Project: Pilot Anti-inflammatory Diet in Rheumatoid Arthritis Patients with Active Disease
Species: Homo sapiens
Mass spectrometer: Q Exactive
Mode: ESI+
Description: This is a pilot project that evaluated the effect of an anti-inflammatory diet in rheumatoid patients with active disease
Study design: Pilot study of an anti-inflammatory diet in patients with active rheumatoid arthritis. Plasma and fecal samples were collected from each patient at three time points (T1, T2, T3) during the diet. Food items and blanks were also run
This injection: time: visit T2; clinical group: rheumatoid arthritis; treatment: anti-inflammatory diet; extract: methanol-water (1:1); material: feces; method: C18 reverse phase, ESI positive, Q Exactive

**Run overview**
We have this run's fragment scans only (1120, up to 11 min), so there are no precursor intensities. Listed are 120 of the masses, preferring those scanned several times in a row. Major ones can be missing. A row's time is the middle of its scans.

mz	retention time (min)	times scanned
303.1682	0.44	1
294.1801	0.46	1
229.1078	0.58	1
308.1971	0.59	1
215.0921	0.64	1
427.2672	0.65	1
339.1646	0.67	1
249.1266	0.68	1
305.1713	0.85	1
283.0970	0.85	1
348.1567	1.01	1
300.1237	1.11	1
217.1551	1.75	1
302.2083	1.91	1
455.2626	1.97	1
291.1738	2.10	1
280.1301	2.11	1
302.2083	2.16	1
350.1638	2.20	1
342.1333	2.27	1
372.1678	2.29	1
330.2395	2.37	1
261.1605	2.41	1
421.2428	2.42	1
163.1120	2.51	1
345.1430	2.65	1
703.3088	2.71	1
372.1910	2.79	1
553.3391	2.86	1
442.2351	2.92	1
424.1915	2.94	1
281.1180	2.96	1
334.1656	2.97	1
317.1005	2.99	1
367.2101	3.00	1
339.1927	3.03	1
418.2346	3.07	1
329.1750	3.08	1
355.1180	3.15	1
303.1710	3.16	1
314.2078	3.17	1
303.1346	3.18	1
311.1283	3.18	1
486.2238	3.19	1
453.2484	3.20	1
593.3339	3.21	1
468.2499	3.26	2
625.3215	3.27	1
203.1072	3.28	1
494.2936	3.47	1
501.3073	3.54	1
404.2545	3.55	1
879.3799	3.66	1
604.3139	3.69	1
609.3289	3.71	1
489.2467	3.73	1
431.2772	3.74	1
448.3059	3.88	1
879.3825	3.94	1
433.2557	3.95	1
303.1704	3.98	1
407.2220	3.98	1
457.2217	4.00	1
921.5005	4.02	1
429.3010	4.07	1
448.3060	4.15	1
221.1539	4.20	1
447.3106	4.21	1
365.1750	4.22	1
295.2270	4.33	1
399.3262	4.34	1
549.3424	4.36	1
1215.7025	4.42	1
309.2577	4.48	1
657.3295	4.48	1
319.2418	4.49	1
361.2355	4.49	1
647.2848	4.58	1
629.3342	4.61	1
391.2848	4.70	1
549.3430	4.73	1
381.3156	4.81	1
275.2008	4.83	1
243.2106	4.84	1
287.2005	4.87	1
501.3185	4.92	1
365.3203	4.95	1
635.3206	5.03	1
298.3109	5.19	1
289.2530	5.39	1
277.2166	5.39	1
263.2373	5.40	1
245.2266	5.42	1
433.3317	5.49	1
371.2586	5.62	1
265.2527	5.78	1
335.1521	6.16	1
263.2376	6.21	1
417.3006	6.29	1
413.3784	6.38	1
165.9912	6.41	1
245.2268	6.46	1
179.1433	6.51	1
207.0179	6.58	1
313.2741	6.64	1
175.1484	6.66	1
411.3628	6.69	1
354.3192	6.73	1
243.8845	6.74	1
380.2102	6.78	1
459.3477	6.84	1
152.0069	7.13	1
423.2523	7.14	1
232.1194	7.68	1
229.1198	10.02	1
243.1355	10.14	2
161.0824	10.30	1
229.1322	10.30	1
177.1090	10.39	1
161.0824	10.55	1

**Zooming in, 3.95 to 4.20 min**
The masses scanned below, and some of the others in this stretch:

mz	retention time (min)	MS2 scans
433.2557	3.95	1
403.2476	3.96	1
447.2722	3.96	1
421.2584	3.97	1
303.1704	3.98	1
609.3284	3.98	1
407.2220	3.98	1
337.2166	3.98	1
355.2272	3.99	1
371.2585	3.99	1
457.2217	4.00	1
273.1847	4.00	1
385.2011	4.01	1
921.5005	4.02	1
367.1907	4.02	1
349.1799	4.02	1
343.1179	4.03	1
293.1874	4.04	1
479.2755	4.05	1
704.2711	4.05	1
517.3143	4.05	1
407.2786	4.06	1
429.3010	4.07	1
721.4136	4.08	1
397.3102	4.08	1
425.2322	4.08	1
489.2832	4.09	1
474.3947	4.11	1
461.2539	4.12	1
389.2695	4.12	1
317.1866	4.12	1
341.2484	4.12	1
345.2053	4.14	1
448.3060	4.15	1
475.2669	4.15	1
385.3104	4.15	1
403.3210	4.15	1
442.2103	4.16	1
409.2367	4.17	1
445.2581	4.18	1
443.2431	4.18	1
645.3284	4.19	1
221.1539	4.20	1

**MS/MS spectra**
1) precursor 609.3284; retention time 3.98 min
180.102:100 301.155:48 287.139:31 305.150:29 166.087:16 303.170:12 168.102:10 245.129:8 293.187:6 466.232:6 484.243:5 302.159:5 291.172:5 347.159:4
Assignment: Ion C33H45N4O7+, likely [M+H]+ of C33H44N4O7; structure open. Estimated probability 0.94. Likely class: Tetrapyrroles and derivatives.
Peak assignments:
  305.150 C16H21N2O4+
  301.155 C17H21N2O3+
  293.187 C16H25N2O3+
  291.172 C16H23N2O3+
  287.139 C16H19N2O3+
  245.129 C14H17N2O2+
  180.102 C10H14NO2+
  168.102 C9H14NO2+
  166.087 C9H12NO2+

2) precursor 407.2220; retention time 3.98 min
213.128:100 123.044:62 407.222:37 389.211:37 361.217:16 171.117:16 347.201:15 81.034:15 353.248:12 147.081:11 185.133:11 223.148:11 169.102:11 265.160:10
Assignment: The ion is C26H31O4+. Estimated probability 0.99.
Peak assignments:
  407.222 C26H31O4+ precursor
  389.211 C26H29O3+ (H2O lost)
  361.217 C25H29O2+ (CH2O2 lost)
  347.201 C24H27O2+ (C2H4O2 lost)
  265.160 C19H21O+
  223.148 C17H19+
  213.128 C15H17O+
  185.133 C14H17+
  171.117 C13H15+
  169.102 C13H13+
  147.081 C10H11O+
  123.044 C7H7O2+
  81.034 C5H5O+

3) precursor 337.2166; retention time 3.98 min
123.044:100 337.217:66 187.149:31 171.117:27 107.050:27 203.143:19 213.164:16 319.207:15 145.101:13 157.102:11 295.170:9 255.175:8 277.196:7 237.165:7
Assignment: The ion is C23H29O2+. Estimated probability 1.00.
Peak assignments:
  337.217 C23H29O2+ precursor
  319.207 C23H27O+ (H2O lost)
  295.170 C20H23O2+ (C3H6 lost)
  277.196 C21H25+ (C2H4O2 lost)
  255.175 C18H23O+ (C5H6O lost)
  237.165 C18H21+
  213.164 C16H21+
  203.143 C14H19O+
  187.149 C14H19+
  171.117 C13H15+
  157.102 C12H13+
  145.101 C11H13+
  123.044 C7H7O2+
  107.050 C7H7O+

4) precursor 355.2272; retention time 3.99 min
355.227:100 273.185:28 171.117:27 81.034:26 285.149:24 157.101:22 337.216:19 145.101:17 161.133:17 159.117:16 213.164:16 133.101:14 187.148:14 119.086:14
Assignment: The ion is C23H31O3+. Estimated probability 0.98.
Peak assignments:
  355.227 C23H31O3+ precursor
  337.216 C23H29O2+ (H2O lost)
  285.149 C18H21O3+ (C5H10 lost)
  273.185 C18H25O2+ (C5H6O lost)
  213.164 C16H21+
  187.148 C14H19+
  171.117 C13H15+
  161.133 C12H17+
  159.117 C12H15+
  157.101 C12H13+
  145.101 C11H13+
  133.101 C10H13+
  119.086 C9H11+
  81.034 C5H5O+

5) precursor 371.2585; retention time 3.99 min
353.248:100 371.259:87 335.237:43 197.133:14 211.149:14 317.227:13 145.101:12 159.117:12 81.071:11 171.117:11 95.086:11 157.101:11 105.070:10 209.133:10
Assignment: The ion is C24H35O3+. Estimated probability 1.00. Likely class: Steroids and steroid derivatives.
Peak assignments:
  371.259 C24H35O3+ precursor
  353.248 C24H33O2+ (H2O lost)
  335.237 C24H31O+ (2 H2O lost)
  317.227 C24H29+ (3 H2O lost)
  211.149 C16H19+
  209.133 C16H17+
  197.133 C15H17+
  171.117 C13H15+
  159.117 C12H15+
  157.101 C12H13+
  145.101 C11H13+
  105.070 C8H9+
  95.086 C7H11+
  81.071 C6H9+

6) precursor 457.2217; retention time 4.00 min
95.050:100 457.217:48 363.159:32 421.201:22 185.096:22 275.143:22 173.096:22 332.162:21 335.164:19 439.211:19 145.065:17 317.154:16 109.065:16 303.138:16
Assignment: The ion is C26H33O7+. Estimated probability 1.00.
Peak assignments:
  439.211 C26H31O6+ (H2O lost)
  421.201 C26H29O5+ (2 H2O lost)
  335.164 C22H23O3+
  332.162 C19H24O5+•
  275.143 C20H19O+
  185.096 C13H13O+
  173.096 C12H13O+
  145.065 C10H9O+
  109.065 C7H9O+
  95.050 C6H7O+

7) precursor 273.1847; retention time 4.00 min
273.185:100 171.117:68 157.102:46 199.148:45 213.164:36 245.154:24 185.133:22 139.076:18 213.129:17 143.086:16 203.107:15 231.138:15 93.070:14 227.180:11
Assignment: The ion is C18H25O2+. Estimated probability 0.98.
Peak assignments:
  273.185 C18H25O2+ precursor
  245.154 C16H21O2+ (C2H4 lost)
  231.138 C15H19O2+ (C3H6 lost)
  227.180 C17H23+ (CH2O2 lost)
  213.164 C16H21+ (C2H4O2 lost)
  213.129 C15H17O+ (C3H8O lost)
  203.107 C13H15O2+ (C5H10 lost)
  199.148 C15H19+ (C3H6O2 lost)
  185.133 C14H17+ (C4H8O2 lost)
  171.117 C13H15+
  157.102 C12H13+
  143.086 C11H11+
  139.076 C8H11O2+
  93.070 C7H9+

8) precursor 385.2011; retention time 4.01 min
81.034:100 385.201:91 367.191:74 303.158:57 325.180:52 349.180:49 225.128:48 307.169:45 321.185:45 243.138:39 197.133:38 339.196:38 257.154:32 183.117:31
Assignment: The ion is C23H29O5+. Estimated probability 0.97.
Peak assignments:
  385.201 C23H29O5+ precursor
  367.191 C23H27O4+ (H2O lost)
  349.180 C23H25O3+ (2 H2O lost)
  339.196 C22H27O3+ (CH2O2 lost)
  325.180 C21H25O3+ (C2H4O2 lost)
  321.185 C22H25O2+ (CH2O2 + H2O lost)
  307.169 C21H23O2+ (C2H6O3 lost)
  257.154 C17H21O2+
  243.138 C16H19O2+
  225.128 C16H17O+
  197.133 C15H17+
  183.117 C14H15+
  81.034 C5H5O+

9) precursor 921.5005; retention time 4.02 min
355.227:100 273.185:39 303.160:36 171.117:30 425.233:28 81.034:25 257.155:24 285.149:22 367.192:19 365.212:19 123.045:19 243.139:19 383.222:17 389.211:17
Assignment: Ion formula probably C52H73O14+. Estimated probability 0.70.
Peak assignments:
  425.233 C26H33O5+
  383.222 C24H31O4+
  367.192 C23H27O4+
  365.212 C24H29O3+
  355.227 C23H31O3+
  303.160 C18H23O4+
  285.149 C18H21O3+
  273.185 C18H25O2+
  257.155 C17H21O2+
  243.139 C16H19O2+
  171.117 C13H15+
  123.045 C7H7O2+
  81.034 C5H5O+

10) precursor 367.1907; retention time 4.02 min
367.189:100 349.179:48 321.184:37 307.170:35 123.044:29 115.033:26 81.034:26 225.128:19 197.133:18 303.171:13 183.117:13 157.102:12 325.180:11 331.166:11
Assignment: Precursor loses C2H2O to 325.180, C2H4O2 to 307.170. Low-mass fragments fit 157.102 C12H13+, 123.044 C7H7O2+, 81.034 C5H5O+.

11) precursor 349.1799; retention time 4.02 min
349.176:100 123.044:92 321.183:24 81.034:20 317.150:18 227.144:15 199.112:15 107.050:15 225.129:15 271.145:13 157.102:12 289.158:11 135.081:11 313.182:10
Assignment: Precursor loses C2H4O2 to 289.158. Ranked ion formulas (unconfirmed): C23H25O3+ 0.68. Assuming C23H25O3+: assigned ions: 227.144 C16H19O+, 225.129 C16H17O+, 199.112 C14H15O+, 157.102 C12H13+, 135.081 C9H11O+, 123.044 C7H7O2+, 107.050 C7H7O+, 81.034 C5H5O+.

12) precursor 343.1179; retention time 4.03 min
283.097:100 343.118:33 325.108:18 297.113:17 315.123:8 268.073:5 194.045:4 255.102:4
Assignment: The ion is C19H19O6+. Estimated probability 1.00.
Peak assignments:
  343.118 C19H19O6+ precursor
  325.108 C19H17O5+ (H2O lost)
  315.123 C18H19O5+ (CO lost)
  297.113 C18H17O4+ (CH2O2 lost)
  283.097 C17H15O4+ (C2H4O2 lost)
  255.102 C16H15O3+ (C3H4O3 lost)

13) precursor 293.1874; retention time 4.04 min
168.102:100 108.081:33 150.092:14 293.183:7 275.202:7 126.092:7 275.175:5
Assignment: The ion is C16H25N2O3+. Possibly formed in the source. Estimated probability 0.91.
Peak assignments:
  168.102 C9H14NO2+
  150.092 C9H12NO+
  126.092 C7H12NO+
  108.081 C7H10N+

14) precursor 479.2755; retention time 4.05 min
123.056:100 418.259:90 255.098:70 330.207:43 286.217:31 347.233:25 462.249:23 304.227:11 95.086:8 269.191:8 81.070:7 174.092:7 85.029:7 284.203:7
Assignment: Ion formula probably C25H39N2O7+. Estimated probability 0.88.
Peak assignments:
  462.249 C25H36NO7+ (NH3 lost)
  418.259 C24H36NO5+ (CH3NO2 lost)
  347.233 C20H31N2O3+
  330.207 C20H28NO3+
  304.227 C19H30NO2+
  286.217 C19H28NO+
  284.203 C19H26NO+
  269.191 C19H25O+
  255.098 C11H15N2O5+
  174.092 C11H12NO+
  123.056 C6H7N2O+
  95.086 C7H11+
  85.029 C4H5O2+
  81.070 C6H9+

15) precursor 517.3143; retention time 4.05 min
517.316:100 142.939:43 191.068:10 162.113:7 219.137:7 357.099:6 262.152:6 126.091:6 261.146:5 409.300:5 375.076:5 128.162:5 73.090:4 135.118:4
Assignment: Ion formula probably C28H46NaO7+. This scan alone may not settle the call.

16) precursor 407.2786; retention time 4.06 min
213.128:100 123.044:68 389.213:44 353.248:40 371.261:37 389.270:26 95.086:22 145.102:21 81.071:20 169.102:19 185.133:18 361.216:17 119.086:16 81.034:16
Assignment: Tentatively 3-alpha-7-beta-12-keto, CC(CCC(=O)O)C1CCC2C3C(O)CC4CC(O)CCC4(C)C3CC(=O)C12C or a related isomer (C24H38O5, [M+H]+). Estimated probability 0.51.
Peak assignments:
  389.270 C24H37O4+ (H2O lost)
  353.248 C24H33O2+ (3 H2O lost)
  213.128 C15H17O+
  185.133 C14H17+
  169.102 C13H13+
  145.102 C11H13+
  123.044 C7H7O2+
  119.086 C9H11+
  95.086 C7H11+
  81.071 C6H9+
  81.034 C5H5O+
Structure candidates for C24H38O5 [M+H]+, most likely first:
  7% 3-alpha-7-beta-12-keto, CC(CCC(=O)O)C1CCC2C3C(O)CC4CC(O)CCC4(C)C3CC(=O)C12C
  6% 3alpha,12beta-Dihydroxy-11-oxo-5beta-cholan-24-oic Acid, CC(CCC(=O)O)C1CCC2C3CCC4CC(O)CCC4(C)C3C(=O)C(O)C12C
  5% 3alpha,9alpha-Dihydroxy-11-oxo-5beta-cholan-24-oic Acid, CC(CCC(=O)O)C1CCC2C3CCC4CC(O)CCC4(C)C3(O)C(=O)CC12C
  82% none of these

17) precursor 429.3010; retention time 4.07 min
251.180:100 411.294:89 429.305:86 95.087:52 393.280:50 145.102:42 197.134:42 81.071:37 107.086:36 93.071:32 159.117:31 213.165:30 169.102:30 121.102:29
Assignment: The ion is C27H41O4+. Estimated probability 0.98.
Peak assignments:
  429.305 C27H41O4+ precursor
  393.280 C27H37O2+ (2 H2O lost)
  251.180 C19H23+
  213.165 C16H21+
  197.134 C15H17+
  169.102 C13H13+
  159.117 C12H15+
  145.102 C11H13+
  121.102 C9H13+
  107.086 C8H11+
  95.087 C7H11+
  93.071 C7H9+
  81.071 C6H9+

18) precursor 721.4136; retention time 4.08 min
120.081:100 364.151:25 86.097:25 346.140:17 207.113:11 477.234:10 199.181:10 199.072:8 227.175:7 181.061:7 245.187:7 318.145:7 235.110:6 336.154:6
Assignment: Ion formula probably C35H57N6O10+. Estimated probability 0.52.
Peak assignments:
  364.151 C17H22N3O6+
  318.145 C16H20N3O4+
  245.187 C12H25N2O3+
  227.175 C12H23N2O2+
  207.113 C11H15N2O2+
  199.181 C11H23N2O+
  181.061 C8H9N2O3+
  120.081 C8H10N+
  86.097 C5H12N+

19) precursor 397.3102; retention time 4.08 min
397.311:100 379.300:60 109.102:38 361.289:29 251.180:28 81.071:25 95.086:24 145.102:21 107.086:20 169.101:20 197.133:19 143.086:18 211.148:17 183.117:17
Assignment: The ion is C27H41O2+. Estimated probability 1.00. Likely class: Steroids and steroid derivatives.
Peak assignments:
  397.311 C27H41O2+ precursor
  379.300 C27H39O+ (H2O lost)
  361.289 C27H37+ (2 H2O lost)
  251.180 C19H23+
  211.148 C16H19+
  197.133 C15H17+
  183.117 C14H15+
  169.101 C13H13+
  145.102 C11H13+
  143.086 C11H11+
  109.102 C8H13+
  107.086 C8H11+
  95.086 C7H11+
  81.071 C6H9+

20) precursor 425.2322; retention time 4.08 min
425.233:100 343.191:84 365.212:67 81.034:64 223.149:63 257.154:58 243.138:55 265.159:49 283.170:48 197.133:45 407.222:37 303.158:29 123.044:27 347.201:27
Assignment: The ion is C26H33O5+. Estimated probability 0.94.
Peak assignments:
  425.233 C26H33O5+ precursor
  407.222 C26H31O4+ (H2O lost)
  365.212 C24H29O3+ (C2H4O2 lost)
  347.201 C24H27O2+ (C2H6O3 lost)
  343.191 C21H27O4+ (C5H6O lost)
  283.170 C19H23O2+
  265.159 C19H21O+
  257.154 C17H21O2+
  243.138 C16H19O2+
  223.149 C17H19+
  197.133 C15H17+
  123.044 C7H7O2+
  81.034 C5H5O+

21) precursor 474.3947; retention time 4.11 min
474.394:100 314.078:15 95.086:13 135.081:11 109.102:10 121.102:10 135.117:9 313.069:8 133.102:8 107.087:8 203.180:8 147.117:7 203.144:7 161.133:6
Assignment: The ion is C30H52NO3+. Estimated probability 1.00.
Peak assignments:
  474.394 C30H52NO3+ precursor
  203.180 C15H23+
  203.144 C14H19O+
  161.133 C12H17+
  147.117 C11H15+
  135.117 C10H15+
  135.081 C9H11O+
  133.102 C10H13+
  121.102 C9H13+
  109.102 C8H13+
  107.087 C8H11+
  95.086 C7H11+

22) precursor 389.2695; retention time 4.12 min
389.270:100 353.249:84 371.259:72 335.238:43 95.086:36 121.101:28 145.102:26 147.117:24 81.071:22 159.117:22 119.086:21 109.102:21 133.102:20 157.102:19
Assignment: Appears at about the same time as scan 16, and the two masses fit one molecule, C24H38O5, as [M+H]+ there and [M+H-H2O]+ here. The ion is then C24H37O4+.
Peak assignments:
  389.270 C24H37O4+ precursor
  371.259 C24H35O3+ (H2O lost)
  353.249 C24H33O2+ (2 H2O lost)
  335.238 C24H31O+ (3 H2O lost)
  159.117 C12H15+
  157.102 C12H13+
  147.117 C11H15+
  145.102 C11H13+
  133.102 C10H13+
  121.101 C9H13+
  119.086 C9H11+
  109.102 C8H13+
  95.086 C7H11+
  81.071 C6H9+

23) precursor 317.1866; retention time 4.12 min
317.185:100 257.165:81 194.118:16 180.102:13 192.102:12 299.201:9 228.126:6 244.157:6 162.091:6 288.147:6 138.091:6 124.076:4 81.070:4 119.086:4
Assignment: Ion C18H25N2O3+, likely [M+H]+ of C18H24N2O3; structure open. Estimated probability 0.89.
Peak assignments:
  317.185 C18H25N2O3+ precursor
  257.165 C16H21N2O+ (C2H4O2 lost)
  194.118 C11H16NO2+
  192.102 C11H14NO2+
  180.102 C10H14NO2+
  162.091 C10H12NO+
  138.091 C8H12NO+
  124.076 C7H10NO+
  119.086 C9H11+
  81.070 C6H9+

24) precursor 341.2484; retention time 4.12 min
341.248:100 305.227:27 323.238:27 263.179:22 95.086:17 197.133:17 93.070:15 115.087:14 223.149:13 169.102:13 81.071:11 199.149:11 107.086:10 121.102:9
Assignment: Ion formula probably C23H33O2+. Estimated probability 0.79.
Peak assignments:
  341.248 C23H33O2+ precursor
  323.238 C23H31O+ (H2O lost)
  305.227 C23H29+ (2 H2O lost)
  263.179 C20H23+
  223.149 C17H19+
  199.149 C15H19+
  197.133 C15H17+
  169.102 C13H13+
  121.102 C9H13+
  107.086 C8H11+
  95.086 C7H11+
  93.070 C7H9+
  81.071 C6H9+

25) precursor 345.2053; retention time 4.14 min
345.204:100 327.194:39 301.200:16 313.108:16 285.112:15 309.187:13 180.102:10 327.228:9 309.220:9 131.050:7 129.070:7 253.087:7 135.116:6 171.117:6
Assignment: Precursor loses H2O to 327.194. Low-mass fragments fit 171.117 C13H15+, 129.070 C10H9+.

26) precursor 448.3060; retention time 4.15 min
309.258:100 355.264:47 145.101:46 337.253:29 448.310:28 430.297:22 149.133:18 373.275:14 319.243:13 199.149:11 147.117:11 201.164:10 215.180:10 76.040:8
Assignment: The ion is C26H42NO5+. Estimated probability 1.00. Likely class: Steroids and steroid derivatives.
Peak assignments:
  448.310 C26H42NO5+ precursor
  430.297 C26H40NO4+ (H2O lost)
  373.275 C24H37O3+ (C2H5NO2 lost)
  355.264 C24H35O2+ (C2H7NO3 lost)
  337.253 C24H33O+
  319.243 C24H31+
  309.258 C23H33+
  215.180 C16H23+
  201.164 C15H21+
  199.149 C15H19+
  149.133 C11H17+
  147.117 C11H15+
  145.101 C11H13+
  76.040 C2H6NO2+

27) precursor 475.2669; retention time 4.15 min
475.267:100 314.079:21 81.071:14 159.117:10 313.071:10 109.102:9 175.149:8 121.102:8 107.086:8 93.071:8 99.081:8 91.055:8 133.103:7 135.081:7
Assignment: Ion formula probably C25H40NaO7+. Estimated probability 0.52.
Peak assignments:
  475.267 C25H40NaO7+ precursor
  175.149 C13H19+
  159.117 C12H15+
  135.081 C9H11O+
  121.102 C9H13+
  109.102 C8H13+
  107.086 C8H11+
  99.081 C6H11O+
  93.071 C7H9+
  91.055 C7H7+
  81.071 C6H9+

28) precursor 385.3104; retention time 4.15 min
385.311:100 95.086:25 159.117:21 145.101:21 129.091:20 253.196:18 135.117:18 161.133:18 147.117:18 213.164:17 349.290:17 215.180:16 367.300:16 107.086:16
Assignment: The ion is C26H41O2+. Estimated probability 1.00.
Peak assignments:
  385.311 C26H41O2+ precursor
  367.300 C26H39O+ (H2O lost)
  349.290 C26H37+ (2 H2O lost)
  253.196 C19H25+
  215.180 C16H23+
  213.164 C16H21+
  161.133 C12H17+
  159.117 C12H15+
  147.117 C11H15+
  145.101 C11H13+
  135.117 C10H15+
  129.091 C7H13O2+
  107.086 C8H11+
  95.086 C7H11+

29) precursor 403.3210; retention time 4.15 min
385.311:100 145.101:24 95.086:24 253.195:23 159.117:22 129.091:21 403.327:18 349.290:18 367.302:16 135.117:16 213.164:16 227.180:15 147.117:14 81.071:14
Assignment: The ion is C26H43O3+. Estimated probability 1.00. Likely class: Steroids and steroid derivatives.
Peak assignments:
  403.327 C26H43O3+ precursor
  385.311 C26H41O2+ (H2O lost)
  367.302 C26H39O+ (2 H2O lost)
  349.290 C26H37+ (3 H2O lost)
  227.180 C17H23+
  213.164 C16H21+
  159.117 C12H15+
  147.117 C11H15+
  145.101 C11H13+
  135.117 C10H15+
  129.091 C7H13O2+
  95.086 C7H11+
  81.071 C6H9+

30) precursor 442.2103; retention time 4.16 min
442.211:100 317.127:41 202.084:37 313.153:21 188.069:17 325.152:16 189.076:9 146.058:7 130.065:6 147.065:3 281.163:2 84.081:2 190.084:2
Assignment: Ion C25H29N3NaO3+, likely [M+Na]+ of C25H29N3O3; structure open. Estimated probability 0.77.
Peak assignments:
  442.211 C25H29N3NaO3+ precursor
  325.152 C17H22N2NaO3+
  317.127 C18H18N2NaO2+
  313.153 C16H22N2NaO3+
  281.163 C16H22N2NaO+
  202.084 C10H13NNaO2+
  190.084 C9H13NNaO2+
  189.076 C9H12NNaO2+•
  188.069 C9H11NNaO2+
  146.058 C7H9NNaO+
  130.065 C9H8N+
  84.081 C5H10N+

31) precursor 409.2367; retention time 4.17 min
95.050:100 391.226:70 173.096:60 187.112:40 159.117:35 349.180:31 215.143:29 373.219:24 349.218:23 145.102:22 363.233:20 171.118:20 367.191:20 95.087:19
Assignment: Precursor loses H2O to 391.226, C3H6 to 367.191. Low-mass fragments fit 171.118 C13H15+, 145.102 C11H13+, 95.050 C6H7O+. Ranked ion formulas (unconfirmed): C21H34ClN4O2+ 0.08.

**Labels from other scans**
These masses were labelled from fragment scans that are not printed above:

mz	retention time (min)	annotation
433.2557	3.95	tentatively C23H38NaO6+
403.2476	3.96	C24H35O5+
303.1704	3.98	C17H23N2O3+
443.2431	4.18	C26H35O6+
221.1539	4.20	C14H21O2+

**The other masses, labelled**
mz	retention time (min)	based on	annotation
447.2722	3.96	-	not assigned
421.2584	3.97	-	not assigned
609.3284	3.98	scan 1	probably C33H44N4O7 [M+H]+
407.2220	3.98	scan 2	C26H31O4+
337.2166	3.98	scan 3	C23H29O2+
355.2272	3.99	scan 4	C23H31O3+
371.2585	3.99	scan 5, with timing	probably [M+H-2H2O]+ of the molecule that gives 407.2786 (tentatively 3-alpha-7-beta-12-keto or an isomer)
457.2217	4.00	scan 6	C26H33O7+
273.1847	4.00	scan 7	C18H25O2+
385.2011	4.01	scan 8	C23H29O5+
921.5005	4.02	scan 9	tentatively C52H73O14+
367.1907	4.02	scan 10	not assigned
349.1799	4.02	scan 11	not assigned
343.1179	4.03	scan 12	C19H19O6+
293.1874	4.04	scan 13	probably C16H25N2O3+
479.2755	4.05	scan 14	tentatively C25H39N2O7+
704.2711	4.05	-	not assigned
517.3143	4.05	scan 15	tentatively C28H46NaO7+
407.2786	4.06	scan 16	tentatively 3-alpha-7-beta-12-keto or an isomer, C24H38O5 [M+H]+
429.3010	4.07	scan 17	C27H41O4+
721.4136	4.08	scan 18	tentatively C35H57N6O10+
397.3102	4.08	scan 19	C27H41O2+
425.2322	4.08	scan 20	C26H33O5+
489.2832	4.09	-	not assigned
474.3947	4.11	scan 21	C30H52NO3+
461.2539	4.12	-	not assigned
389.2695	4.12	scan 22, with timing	probably [M+H-H2O]+ of the molecule that gives 407.2786 (tentatively 3-alpha-7-beta-12-keto or an isomer)
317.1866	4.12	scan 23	probably C18H24N2O3 [M+H]+
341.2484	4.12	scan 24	tentatively C23H33O2+
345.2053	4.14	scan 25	not assigned
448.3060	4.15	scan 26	C26H42NO5+
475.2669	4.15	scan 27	tentatively C25H40NaO7+
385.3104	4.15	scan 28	C26H41O2+
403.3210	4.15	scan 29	C26H43O3+
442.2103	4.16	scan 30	probably C25H29N3O3 [M+Na]+
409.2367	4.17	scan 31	not assigned
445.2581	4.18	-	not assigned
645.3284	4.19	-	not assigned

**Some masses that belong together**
- At 4.06 min, 3 masses probably come from one molecule, tentatively 3-alpha-7-beta-12-keto or an isomer (C24H38O5): 407.2786 [M+H]+, 389.2695 [M+H-H2O]+ and 371.2585 [M+H-2H2O]+.